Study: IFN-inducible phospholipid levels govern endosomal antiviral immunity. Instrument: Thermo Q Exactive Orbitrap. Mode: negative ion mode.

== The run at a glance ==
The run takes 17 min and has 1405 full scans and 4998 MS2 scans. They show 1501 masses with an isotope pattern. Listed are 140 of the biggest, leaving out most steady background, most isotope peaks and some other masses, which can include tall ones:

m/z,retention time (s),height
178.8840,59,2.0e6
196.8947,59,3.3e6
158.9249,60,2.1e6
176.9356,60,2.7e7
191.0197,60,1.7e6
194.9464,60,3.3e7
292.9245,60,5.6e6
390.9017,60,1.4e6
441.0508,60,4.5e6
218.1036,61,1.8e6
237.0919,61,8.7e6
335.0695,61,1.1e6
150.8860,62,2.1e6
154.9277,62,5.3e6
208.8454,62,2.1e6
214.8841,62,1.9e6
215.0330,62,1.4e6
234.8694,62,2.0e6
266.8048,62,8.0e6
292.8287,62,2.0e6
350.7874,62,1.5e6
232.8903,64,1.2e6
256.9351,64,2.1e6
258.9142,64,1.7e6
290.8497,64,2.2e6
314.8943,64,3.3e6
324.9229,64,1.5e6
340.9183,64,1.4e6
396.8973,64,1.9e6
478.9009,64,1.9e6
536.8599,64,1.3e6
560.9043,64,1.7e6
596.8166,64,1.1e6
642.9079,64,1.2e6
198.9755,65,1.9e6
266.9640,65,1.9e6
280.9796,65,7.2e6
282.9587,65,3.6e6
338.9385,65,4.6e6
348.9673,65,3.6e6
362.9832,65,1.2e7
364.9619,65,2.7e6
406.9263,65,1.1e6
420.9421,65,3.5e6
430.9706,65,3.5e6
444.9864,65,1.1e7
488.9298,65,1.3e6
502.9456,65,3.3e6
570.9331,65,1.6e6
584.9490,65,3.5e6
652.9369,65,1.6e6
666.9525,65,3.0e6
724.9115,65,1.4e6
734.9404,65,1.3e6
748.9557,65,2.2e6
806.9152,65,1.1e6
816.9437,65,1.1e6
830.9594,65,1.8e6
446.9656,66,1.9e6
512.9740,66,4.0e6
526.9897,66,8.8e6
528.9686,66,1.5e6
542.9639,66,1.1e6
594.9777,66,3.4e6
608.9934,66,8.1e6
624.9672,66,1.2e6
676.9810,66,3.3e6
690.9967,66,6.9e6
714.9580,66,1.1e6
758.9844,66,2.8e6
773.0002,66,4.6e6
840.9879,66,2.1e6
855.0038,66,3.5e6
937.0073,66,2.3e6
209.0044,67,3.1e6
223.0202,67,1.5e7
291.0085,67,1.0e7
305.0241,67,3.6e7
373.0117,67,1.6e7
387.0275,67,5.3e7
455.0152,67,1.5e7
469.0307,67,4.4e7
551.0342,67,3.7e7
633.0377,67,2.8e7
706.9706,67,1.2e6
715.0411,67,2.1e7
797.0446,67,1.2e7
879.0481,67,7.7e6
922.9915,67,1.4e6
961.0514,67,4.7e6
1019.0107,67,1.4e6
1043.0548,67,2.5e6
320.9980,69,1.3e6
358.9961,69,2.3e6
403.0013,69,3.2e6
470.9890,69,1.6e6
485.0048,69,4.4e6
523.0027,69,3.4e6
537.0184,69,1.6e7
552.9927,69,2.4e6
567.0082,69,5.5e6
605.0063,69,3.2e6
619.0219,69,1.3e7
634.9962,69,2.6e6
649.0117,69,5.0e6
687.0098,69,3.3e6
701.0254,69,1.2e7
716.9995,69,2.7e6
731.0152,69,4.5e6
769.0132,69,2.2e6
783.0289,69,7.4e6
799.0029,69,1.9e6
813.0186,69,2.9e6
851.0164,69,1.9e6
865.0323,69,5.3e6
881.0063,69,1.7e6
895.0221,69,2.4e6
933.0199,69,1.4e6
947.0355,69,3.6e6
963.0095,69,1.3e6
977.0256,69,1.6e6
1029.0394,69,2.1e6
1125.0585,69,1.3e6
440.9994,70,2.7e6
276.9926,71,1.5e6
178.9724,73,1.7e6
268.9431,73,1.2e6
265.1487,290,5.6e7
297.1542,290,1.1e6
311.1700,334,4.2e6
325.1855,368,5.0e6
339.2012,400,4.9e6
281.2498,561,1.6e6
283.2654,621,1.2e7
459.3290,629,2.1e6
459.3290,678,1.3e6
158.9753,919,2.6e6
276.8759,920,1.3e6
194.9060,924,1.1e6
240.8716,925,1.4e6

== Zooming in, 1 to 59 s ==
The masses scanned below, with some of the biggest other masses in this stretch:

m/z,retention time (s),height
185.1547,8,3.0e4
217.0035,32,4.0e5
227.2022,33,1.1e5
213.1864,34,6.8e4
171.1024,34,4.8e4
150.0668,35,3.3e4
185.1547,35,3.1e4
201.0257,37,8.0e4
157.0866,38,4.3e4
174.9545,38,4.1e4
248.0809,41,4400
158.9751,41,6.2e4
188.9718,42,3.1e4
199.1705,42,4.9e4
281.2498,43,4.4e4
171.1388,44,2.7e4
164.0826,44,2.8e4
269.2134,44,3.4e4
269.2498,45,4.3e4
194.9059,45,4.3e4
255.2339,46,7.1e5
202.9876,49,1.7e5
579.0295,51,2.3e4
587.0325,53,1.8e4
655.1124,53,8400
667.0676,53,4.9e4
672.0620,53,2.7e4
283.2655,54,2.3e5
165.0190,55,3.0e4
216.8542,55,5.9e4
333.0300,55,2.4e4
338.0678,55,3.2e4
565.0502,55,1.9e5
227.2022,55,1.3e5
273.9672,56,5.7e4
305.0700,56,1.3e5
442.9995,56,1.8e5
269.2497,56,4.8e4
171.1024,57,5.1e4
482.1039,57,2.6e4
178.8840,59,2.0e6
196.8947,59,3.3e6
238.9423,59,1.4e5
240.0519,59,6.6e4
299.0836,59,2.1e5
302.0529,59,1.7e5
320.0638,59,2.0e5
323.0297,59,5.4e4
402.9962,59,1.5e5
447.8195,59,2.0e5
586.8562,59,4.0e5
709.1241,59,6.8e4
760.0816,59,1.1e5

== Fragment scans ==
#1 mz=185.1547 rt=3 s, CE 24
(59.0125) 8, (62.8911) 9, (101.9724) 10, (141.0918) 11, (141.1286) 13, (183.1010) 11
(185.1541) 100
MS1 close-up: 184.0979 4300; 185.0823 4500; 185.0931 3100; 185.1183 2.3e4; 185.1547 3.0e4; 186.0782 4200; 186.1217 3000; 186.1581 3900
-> Likely formula C11H22O2 ([M-H]-, ion C11H21O2-).
Annotated peaks:
  59.0125 C2H3O2-
  141.0918 C8H13O2- (C3H8 lost)
  141.1286 C9H17O- (C2H4O lost)
  185.1541 precursor

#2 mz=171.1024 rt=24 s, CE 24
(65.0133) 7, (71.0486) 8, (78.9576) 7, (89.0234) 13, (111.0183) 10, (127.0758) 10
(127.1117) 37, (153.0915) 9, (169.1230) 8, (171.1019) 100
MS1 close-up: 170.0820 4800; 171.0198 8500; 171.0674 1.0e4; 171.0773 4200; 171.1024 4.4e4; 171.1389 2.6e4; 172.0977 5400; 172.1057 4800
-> The ion is C9H15O3-.
Annotated peaks:
  89.0234 C3H5O3- (C6H10 lost)
  127.0758 C7H11O2- (C2H4O lost)
  127.1117 C8H15O- (CO2 lost)
  153.0915 C9H13O2- (H2O lost)
  171.1019 precursor

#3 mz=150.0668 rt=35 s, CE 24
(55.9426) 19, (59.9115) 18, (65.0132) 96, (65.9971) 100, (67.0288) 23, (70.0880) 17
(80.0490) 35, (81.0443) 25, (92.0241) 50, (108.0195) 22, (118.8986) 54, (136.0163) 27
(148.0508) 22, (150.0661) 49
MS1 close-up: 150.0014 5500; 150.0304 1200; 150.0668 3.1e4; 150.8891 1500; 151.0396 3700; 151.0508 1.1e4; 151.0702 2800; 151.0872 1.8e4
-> Losses from the precursor: C3H6 to 108.0195. No confident formula. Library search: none.

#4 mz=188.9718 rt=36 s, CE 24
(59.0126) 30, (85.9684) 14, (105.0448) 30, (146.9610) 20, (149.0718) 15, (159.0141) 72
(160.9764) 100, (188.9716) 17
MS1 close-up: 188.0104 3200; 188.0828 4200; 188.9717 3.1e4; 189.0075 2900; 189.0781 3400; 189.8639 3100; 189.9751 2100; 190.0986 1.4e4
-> Losses from the precursor: CO to 160.9764, C2H2O to 146.9610. No confident formula. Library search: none.

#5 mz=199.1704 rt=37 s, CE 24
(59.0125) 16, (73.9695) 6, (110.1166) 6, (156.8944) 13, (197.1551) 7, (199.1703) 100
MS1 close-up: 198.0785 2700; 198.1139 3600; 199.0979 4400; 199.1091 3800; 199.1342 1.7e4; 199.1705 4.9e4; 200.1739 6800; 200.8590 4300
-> Ion formula probably C12H23O2-.

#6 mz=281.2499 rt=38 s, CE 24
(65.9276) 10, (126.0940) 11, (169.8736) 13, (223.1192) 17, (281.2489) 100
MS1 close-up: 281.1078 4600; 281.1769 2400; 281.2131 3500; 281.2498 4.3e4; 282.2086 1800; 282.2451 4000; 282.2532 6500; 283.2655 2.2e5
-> Ion formula probably C18H33O2-. This scan alone may not settle the call.

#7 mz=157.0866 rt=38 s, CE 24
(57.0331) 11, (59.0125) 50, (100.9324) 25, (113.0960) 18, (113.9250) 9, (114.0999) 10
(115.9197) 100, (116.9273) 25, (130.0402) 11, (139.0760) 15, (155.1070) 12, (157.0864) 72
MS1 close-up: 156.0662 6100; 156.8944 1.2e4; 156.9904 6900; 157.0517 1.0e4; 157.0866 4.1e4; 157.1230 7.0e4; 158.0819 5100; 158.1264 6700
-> No confident formula. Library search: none. The spectrum may be mixed.

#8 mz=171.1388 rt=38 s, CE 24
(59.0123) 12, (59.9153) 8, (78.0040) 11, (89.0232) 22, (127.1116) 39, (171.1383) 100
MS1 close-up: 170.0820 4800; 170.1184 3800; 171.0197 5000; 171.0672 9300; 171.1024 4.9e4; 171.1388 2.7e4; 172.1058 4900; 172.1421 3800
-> The ion is C10H19O2-. This scan alone may not settle the call. The spectrum may be mixed.

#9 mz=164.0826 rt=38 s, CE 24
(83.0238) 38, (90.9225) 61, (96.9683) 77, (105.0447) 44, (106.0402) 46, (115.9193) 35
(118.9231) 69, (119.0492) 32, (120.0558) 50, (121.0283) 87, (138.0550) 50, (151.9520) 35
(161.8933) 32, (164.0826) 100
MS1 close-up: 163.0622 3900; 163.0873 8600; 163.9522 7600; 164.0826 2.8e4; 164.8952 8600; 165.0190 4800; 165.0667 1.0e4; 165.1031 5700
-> No confident formula. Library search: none.

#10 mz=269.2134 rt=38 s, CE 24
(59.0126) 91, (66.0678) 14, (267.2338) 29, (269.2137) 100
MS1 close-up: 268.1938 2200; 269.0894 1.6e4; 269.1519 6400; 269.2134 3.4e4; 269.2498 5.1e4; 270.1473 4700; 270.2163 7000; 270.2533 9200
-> Ion formula probably C16H29O3-. This scan alone may not settle the call. The spectrum may be mixed.
Annotated peaks:
  59.0126 C2H3O2-
  269.2137 precursor

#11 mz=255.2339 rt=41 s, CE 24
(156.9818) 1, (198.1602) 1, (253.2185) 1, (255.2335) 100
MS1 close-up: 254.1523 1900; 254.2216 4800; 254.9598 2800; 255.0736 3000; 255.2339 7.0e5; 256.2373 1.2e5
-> Ion formula probably C16H31O2-.

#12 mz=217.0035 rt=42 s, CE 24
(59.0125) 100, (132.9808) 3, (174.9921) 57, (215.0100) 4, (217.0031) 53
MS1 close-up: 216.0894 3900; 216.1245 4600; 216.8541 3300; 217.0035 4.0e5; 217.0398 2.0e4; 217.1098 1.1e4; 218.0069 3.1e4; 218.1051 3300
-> Losses from the precursor: C2H2O to 174.9921. No confident formula. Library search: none.

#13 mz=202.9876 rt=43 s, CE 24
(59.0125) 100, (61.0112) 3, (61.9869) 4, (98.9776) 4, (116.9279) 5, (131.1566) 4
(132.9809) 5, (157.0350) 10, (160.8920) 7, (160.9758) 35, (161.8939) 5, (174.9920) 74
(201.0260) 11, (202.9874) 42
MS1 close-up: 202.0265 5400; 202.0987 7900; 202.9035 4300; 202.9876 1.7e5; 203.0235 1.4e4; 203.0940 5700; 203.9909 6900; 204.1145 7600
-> Losses from the precursor: CO to 174.9920. No confident formula. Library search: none.

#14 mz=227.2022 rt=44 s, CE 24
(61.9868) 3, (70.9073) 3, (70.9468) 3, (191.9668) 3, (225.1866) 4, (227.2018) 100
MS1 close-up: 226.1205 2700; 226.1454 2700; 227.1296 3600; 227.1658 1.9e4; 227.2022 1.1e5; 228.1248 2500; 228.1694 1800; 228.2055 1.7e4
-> The ion is C14H27O2-.

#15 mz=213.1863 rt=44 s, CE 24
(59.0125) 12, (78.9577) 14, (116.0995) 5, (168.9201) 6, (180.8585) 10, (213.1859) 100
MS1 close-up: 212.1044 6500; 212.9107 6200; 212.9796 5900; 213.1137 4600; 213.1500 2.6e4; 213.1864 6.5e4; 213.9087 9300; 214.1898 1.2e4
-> Ion formula probably C13H25O2-. This scan alone may not settle the call.

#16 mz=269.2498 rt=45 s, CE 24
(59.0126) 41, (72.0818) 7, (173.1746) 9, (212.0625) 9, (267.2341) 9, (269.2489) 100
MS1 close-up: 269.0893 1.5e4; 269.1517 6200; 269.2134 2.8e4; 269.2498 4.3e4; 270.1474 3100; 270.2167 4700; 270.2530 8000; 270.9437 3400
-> The ion is C17H33O2-. This scan alone may not settle the call. The spectrum may be mixed.
Annotated peaks:
  59.0126 C2H3O2-
  269.2489 precursor

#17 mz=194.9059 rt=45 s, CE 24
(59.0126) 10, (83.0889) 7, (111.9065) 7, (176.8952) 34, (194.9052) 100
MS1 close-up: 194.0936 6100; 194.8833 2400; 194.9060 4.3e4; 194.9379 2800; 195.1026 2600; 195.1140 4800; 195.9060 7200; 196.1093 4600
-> Reads as inorganic or metal-containing ion. This scan alone may not settle the call.

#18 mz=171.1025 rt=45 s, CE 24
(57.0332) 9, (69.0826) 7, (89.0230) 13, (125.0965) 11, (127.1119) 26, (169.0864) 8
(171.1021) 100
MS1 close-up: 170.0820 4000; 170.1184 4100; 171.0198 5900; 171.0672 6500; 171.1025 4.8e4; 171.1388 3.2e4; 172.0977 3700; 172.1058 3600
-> Ion formula probably C9H15O3-. The spectrum may be mixed.
Annotated peaks:
  57.0332 C3H5O-
  125.0965 C8H13O- (CH2O2 lost)
  127.1119 C8H15O- (CO2 lost)
  171.1021 precursor

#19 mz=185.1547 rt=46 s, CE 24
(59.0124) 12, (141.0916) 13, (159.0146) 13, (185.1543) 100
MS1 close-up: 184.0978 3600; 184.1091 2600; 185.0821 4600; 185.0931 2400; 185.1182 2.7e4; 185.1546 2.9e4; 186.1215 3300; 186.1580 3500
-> Ion formula probably C11H21O2-. This scan alone may not settle the call. The spectrum may be mixed.

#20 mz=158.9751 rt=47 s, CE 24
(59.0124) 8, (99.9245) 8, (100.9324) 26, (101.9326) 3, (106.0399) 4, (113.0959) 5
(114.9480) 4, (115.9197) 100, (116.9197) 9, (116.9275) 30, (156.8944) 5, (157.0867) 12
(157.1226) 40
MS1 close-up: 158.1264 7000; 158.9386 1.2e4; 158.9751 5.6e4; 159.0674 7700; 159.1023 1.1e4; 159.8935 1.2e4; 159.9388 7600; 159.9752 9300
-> Reads as inorganic or metal-containing ion.

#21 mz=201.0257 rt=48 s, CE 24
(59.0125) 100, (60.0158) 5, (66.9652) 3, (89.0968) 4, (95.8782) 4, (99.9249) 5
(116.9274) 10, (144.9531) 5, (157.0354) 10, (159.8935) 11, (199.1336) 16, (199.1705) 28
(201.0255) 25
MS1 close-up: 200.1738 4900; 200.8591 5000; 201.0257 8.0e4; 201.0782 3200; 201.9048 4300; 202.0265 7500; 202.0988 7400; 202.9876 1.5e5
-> Formula candidates: C5H5N4O5- 0.12. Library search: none.

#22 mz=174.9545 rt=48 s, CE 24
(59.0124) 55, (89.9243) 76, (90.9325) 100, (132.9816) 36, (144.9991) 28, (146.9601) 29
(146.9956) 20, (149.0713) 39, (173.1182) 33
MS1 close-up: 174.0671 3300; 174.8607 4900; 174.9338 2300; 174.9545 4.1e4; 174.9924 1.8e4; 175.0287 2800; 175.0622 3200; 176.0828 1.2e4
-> Reads as inorganic or metal-containing ion. This scan alone may not settle the call.

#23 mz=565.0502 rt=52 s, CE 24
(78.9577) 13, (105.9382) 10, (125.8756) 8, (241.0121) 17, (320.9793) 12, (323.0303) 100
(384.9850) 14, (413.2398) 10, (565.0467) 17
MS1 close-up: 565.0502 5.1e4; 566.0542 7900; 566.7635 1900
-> [M-H]-, C15H24N2O17P2, c1cn(C2OC(COP(=O)(O)OP(=O)(O)OC3OC(CO)C(O)C(O)C3O)C(O)C2O)c(=O)[nH]c1=O, Uridine diphosphate glucose [level 2] No standard was run, so an isomer is possible.
Annotated peaks:
  78.9577 O3P-
  384.9850 C9H11N2O11P2-
  565.0467 precursor

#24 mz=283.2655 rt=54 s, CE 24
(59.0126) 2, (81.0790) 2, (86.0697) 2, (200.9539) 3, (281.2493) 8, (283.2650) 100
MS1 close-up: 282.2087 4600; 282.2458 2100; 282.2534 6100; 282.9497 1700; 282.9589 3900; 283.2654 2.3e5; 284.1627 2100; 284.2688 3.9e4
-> Ion formula probably C18H35O2-.

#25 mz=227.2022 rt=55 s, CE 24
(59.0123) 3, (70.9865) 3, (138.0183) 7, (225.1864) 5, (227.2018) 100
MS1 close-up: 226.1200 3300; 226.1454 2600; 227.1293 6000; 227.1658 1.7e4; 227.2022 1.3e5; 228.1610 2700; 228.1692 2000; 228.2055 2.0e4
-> Ion formula probably C14H27O2-.

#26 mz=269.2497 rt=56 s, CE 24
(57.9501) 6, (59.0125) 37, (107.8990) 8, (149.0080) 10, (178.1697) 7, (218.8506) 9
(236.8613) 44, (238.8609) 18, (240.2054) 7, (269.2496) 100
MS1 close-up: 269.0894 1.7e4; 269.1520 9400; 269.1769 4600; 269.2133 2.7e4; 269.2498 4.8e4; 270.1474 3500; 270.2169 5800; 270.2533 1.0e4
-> Ion formula probably C17H33O2-. This scan alone may not settle the call. The spectrum may be mixed.

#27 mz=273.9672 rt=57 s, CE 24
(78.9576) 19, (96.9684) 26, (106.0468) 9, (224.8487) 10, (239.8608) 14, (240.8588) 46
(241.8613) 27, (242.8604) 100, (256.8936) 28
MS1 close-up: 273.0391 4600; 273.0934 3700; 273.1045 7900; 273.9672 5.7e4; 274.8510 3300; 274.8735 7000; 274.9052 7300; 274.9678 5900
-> Reads as inorganic or metal-containing ion.

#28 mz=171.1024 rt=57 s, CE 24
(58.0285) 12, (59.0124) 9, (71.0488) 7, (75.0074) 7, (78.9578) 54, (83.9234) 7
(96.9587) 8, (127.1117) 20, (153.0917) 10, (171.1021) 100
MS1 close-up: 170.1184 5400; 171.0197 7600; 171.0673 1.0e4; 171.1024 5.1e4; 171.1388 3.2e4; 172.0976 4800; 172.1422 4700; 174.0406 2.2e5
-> Ion formula probably C9H15O3-. This scan alone may not settle the call. The spectrum may be mixed.

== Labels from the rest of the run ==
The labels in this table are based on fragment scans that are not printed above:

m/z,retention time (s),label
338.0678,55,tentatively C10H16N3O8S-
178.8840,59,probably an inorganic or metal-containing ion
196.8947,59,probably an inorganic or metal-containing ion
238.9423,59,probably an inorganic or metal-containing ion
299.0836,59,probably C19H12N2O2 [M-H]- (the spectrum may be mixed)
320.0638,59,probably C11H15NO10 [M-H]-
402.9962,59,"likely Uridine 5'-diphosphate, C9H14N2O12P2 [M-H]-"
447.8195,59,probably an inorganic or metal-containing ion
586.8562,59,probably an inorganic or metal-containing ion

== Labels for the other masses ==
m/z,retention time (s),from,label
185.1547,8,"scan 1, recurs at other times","probably C11H22O2 [M-H]- (perhaps background, or a peak's tail)"
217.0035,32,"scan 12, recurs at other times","no label (perhaps background, or a peak's tail)"
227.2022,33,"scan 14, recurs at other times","probably C14H27O2- (perhaps background, or a peak's tail)"
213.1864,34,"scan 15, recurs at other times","tentatively C13H25O2- (perhaps background, or a peak's tail)"
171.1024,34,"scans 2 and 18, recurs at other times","C9H15O3- (perhaps background, or a peak's tail)"
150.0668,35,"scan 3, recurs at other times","no label (perhaps background, or a peak's tail)"
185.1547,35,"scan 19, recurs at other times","tentatively C11H21O2- (the spectrum may be mixed) (perhaps background, or a peak's tail)"
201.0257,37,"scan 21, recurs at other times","no label (perhaps background, or a peak's tail)"
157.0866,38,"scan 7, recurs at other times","no label (perhaps background, or a peak's tail)"
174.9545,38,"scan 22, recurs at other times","probably an inorganic or metal-containing ion (perhaps background, or a peak's tail)"
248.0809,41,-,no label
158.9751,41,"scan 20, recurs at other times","probably an inorganic or metal-containing ion (perhaps background, or a peak's tail)"
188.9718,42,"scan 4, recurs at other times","no label (perhaps background, or a peak's tail)"
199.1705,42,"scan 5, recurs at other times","tentatively C12H23O2- (perhaps background, or a peak's tail)"
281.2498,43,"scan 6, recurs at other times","tentatively C18H33O2- (perhaps background, or a peak's tail)"
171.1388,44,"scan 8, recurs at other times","probably C10H19O2- (the spectrum may be mixed) (perhaps background, or a peak's tail)"
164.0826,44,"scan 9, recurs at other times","no label (perhaps background, or a peak's tail)"
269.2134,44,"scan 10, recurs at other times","tentatively C16H29O3- (the spectrum may be mixed) (perhaps background, or a peak's tail)"
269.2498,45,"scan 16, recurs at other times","probably C17H33O2- (the spectrum may be mixed) (perhaps background, or a peak's tail)"
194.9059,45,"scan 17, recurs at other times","probably an inorganic or metal-containing ion (perhaps background, or a peak's tail)"
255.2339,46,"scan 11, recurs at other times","tentatively C16H31O2- (perhaps background, or a peak's tail)"
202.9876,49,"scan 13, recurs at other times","no label (perhaps background, or a peak's tail)"
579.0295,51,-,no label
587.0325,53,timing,probably [M+Na-2H]- of the molecule that gives 565.0502 (putatively Uridine diphosphate glucose or an isomer)
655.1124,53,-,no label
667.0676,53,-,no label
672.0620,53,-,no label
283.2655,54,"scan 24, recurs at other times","tentatively C18H35O2- (perhaps background, or a peak's tail)"
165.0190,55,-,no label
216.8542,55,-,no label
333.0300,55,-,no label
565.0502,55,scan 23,"putatively Uridine diphosphate glucose or an isomer, C15H24N2O17P2 [M-H]-"
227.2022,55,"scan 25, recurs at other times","tentatively C14H27O2- (perhaps background, or a peak's tail)"
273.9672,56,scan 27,probably an inorganic or metal-containing ion
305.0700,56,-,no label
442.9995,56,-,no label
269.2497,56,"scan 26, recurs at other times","tentatively C17H33O2- (the spectrum may be mixed) (perhaps background, or a peak's tail)"
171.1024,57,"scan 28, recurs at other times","tentatively C9H15O3- (the spectrum may be mixed) (perhaps background, or a peak's tail)"
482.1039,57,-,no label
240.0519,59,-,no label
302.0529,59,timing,probably [M-H-H2O]- of the molecule that gives 320.0638 (C11H15NO10)
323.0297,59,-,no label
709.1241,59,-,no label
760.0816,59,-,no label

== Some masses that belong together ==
- At 55 s, 2 masses probably come from one molecule, putatively Uridine diphosphate glucose or an isomer (C15H24N2O17P2): 565.0502 [M-H]- and 587.0325 [M+Na-2H]-.
- At 59 s, 2 masses probably come from one molecule, C11H15NO10: 320.0638 [M-H]- and 302.0529 [M-H-H2O]-.